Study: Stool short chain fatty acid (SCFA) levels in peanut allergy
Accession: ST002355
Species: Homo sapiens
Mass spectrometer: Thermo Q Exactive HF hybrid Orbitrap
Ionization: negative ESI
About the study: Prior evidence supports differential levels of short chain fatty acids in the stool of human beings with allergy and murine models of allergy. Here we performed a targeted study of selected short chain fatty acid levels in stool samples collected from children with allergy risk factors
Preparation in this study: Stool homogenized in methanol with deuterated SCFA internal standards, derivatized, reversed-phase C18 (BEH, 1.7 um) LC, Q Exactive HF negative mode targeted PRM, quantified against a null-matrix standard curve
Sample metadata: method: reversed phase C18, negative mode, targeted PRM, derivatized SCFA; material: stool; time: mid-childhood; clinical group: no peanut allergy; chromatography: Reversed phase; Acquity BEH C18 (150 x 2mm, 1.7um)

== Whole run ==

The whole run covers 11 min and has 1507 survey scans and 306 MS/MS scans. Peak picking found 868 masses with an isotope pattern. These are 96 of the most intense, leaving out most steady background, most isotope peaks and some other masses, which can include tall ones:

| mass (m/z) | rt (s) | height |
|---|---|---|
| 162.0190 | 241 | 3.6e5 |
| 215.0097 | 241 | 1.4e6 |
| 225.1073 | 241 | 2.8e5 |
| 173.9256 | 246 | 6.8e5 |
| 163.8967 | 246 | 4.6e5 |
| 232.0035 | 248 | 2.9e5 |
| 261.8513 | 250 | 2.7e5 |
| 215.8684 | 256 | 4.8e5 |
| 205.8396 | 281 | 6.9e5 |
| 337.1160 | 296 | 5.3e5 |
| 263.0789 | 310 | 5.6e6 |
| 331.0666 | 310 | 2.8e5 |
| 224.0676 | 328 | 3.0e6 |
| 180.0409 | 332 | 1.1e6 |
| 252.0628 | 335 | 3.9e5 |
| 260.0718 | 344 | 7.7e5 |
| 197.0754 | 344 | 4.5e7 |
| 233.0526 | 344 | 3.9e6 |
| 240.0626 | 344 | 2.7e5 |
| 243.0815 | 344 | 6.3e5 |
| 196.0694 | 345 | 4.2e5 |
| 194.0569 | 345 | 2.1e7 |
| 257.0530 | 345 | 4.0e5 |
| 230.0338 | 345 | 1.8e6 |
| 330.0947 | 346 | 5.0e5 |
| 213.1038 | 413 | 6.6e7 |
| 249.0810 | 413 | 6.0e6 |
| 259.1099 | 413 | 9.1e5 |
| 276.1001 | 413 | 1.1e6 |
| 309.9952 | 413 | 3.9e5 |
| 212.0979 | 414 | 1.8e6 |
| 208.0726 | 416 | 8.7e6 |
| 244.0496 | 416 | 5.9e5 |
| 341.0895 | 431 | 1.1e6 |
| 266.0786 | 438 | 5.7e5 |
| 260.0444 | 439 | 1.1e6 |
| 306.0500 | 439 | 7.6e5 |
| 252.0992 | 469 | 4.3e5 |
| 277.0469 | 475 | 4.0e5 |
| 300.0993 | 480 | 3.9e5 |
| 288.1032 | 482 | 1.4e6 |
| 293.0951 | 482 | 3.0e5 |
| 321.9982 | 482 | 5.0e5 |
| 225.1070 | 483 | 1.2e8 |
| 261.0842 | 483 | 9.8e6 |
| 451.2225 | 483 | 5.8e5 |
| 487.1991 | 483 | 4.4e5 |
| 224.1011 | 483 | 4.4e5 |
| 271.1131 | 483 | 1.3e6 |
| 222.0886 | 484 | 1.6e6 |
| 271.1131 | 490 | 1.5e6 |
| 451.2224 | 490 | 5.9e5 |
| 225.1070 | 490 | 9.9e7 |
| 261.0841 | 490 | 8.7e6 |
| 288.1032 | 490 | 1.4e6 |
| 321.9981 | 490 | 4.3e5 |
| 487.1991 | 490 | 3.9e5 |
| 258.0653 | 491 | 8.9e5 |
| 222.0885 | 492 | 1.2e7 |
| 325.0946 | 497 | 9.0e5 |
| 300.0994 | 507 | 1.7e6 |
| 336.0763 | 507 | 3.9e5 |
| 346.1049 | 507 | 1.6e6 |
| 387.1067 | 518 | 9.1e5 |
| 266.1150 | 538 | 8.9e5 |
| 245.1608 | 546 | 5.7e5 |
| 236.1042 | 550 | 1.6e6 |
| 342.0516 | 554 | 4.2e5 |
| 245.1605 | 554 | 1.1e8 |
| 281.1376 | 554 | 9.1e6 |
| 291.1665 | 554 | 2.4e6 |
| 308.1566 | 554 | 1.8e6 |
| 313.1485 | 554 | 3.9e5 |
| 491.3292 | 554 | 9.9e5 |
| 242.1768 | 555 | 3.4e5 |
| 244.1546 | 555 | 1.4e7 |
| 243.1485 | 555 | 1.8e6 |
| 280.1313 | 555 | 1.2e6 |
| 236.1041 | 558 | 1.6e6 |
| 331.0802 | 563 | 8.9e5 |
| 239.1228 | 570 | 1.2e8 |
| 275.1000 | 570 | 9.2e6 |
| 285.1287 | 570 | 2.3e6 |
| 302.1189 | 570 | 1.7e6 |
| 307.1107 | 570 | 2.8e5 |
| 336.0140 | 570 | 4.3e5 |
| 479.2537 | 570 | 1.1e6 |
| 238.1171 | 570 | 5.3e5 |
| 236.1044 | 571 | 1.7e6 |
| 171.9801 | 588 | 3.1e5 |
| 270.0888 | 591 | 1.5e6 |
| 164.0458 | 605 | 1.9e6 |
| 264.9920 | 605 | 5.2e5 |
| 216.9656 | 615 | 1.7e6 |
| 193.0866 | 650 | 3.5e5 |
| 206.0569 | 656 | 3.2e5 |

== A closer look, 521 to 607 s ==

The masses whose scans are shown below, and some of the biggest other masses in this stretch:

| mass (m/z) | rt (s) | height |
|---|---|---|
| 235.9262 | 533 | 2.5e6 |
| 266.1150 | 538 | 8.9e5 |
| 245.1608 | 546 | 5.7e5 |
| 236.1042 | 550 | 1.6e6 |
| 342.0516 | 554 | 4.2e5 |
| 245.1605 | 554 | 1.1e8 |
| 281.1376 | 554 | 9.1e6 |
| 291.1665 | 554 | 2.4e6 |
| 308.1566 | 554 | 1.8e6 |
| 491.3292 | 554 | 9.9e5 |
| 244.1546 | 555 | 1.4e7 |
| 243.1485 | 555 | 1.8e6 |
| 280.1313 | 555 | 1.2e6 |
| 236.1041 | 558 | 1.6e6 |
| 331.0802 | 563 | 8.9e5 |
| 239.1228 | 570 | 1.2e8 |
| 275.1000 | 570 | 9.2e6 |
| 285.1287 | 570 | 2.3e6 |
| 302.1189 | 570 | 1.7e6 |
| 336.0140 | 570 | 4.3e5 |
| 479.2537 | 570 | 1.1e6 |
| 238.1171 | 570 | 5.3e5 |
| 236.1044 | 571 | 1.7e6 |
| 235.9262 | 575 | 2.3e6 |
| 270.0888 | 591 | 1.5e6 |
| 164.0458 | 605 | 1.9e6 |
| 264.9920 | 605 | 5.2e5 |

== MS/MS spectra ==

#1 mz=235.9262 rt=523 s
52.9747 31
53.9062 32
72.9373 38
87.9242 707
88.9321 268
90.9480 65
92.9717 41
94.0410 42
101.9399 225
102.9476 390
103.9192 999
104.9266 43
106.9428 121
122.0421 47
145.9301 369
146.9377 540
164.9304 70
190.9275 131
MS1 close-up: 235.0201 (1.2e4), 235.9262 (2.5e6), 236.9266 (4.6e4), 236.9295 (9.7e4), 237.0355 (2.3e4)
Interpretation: Likely inorganic or metal-containing ion. Confidence 0.80.

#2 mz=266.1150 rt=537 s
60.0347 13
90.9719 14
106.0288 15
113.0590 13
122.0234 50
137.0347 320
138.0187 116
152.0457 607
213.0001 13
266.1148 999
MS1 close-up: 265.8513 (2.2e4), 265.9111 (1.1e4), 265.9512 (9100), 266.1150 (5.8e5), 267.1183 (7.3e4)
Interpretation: Ranked ion formulas (unconfirmed): C12H16N3O4-, score 0.33.

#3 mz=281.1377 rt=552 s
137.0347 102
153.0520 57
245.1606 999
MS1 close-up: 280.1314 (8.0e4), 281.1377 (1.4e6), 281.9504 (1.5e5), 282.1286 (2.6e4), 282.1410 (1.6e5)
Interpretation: Precursor loses HCl to 245.1606.

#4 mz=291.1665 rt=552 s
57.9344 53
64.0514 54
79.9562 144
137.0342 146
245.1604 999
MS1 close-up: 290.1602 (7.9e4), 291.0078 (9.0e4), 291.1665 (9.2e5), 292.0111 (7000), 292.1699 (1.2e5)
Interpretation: Precursor loses CH2O2 to 245.1604. Ranked ion formulas (unconfirmed): C11H23N4O5-, score 0.22.

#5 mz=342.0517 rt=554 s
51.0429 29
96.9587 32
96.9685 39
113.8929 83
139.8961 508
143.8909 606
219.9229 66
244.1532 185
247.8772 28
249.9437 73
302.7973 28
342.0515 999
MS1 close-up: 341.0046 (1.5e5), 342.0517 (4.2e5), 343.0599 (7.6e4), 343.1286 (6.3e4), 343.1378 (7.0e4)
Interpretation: Likely inorganic or metal-containing ion. Confidence 0.80.

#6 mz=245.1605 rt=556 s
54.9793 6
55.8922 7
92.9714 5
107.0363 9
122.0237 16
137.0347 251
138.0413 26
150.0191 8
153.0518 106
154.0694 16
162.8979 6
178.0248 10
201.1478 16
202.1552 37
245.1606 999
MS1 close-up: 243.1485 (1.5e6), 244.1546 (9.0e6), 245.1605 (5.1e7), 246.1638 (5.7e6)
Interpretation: Precursor loses HNCO to 202.1552.

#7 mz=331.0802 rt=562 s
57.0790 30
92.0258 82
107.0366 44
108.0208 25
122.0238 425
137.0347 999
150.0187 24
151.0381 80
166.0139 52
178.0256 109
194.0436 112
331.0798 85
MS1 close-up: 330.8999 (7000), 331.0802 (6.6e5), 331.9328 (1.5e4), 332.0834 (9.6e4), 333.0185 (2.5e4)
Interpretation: [M-H]- of C13H12N6O5, probably 1,3-bis(4-nitroanilino)urea, O=C(NNc1ccc([N+](=O)[O-])cc1)NNc1ccc([N+](=O)[O-])cc1. Confidence 0.72.
Chance of each structure for C13H12N6O5 [M-H]-: 1,3-bis(4-nitroanilino)urea, O=C(NNc1ccc([N+](=O)[O-])cc1)NNc1ccc([N+](=O)[O-])cc1 (72%); other (28%)

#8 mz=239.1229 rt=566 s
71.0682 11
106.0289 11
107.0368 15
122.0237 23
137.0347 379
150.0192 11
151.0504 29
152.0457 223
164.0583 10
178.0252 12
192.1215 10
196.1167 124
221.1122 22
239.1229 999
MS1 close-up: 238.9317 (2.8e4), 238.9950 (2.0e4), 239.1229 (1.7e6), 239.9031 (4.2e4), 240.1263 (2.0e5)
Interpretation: Precursor loses HNCO to 196.1167.

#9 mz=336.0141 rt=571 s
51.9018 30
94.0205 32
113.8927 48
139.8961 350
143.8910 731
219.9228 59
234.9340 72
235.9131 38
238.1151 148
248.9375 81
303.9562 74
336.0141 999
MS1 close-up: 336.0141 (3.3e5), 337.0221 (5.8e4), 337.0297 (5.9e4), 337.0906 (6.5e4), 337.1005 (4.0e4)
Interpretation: Likely inorganic or metal-containing ion. Confidence 0.80.

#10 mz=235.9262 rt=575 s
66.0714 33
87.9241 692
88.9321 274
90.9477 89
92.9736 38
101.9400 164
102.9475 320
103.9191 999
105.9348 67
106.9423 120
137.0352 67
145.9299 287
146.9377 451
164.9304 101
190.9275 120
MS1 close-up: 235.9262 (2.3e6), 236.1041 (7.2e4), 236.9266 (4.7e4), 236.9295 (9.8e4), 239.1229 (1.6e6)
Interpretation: Likely inorganic or metal-containing ion. Confidence 0.80.

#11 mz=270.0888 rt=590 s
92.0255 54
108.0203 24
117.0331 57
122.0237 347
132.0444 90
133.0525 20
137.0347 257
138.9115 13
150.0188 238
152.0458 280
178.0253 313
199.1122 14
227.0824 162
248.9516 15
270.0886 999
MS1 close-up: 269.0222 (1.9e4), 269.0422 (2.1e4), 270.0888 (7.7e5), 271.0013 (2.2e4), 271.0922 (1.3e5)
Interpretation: Precursor loses HNCO to 227.0824. [M-H]- of C14H13N3O3, probably N'-(4-nitrophenyl)-2-phenylacetohydrazide, O=C(Cc1ccccc1)NNc1ccc([N+](=O)[O-])cc1. Confidence 0.74.
Chance of each structure for C14H13N3O3 [M-H]-: N'-(4-nitrophenyl)-2-phenylacetohydrazide, O=C(Cc1ccccc1)NNc1ccc([N+](=O)[O-])cc1 (74%); other (26%)

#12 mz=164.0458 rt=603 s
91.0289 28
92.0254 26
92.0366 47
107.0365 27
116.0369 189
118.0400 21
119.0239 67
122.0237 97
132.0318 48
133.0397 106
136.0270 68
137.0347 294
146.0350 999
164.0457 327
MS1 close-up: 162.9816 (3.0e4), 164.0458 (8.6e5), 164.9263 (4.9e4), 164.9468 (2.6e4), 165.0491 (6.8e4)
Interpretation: Precursor loses H2O to 146.0350. Tentative composition C7H6N3O2-. Confidence 0.83.

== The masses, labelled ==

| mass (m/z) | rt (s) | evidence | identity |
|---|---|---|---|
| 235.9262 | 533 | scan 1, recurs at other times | probably an inorganic or metal-containing ion (perhaps background, or a peak's tail) |
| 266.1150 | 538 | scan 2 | unlabelled |
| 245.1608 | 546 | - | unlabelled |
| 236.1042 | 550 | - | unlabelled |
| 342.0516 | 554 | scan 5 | probably an inorganic or metal-containing ion |
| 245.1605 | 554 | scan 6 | unlabelled |
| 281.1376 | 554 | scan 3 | unlabelled |
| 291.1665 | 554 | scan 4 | unlabelled |
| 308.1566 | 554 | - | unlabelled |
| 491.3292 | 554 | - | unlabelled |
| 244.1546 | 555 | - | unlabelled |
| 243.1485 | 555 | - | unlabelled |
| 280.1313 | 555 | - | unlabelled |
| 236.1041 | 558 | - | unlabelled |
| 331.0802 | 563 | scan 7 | likely 1,3-bis(4-nitroanilino)urea, C13H12N6O5 [M-H]- |
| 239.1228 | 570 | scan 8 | unlabelled |
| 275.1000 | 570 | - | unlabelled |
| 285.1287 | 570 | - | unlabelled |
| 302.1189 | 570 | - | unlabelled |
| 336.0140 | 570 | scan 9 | probably an inorganic or metal-containing ion |
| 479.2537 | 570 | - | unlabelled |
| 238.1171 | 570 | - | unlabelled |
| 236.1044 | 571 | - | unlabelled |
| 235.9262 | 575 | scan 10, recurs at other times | probably an inorganic or metal-containing ion (perhaps background, or a peak's tail) |
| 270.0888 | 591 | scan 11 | likely N'-(4-nitrophenyl)-2-phenylacetohydrazide, C14H13N3O3 [M-H]- |
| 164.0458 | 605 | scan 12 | tentatively C7H6N3O2- |
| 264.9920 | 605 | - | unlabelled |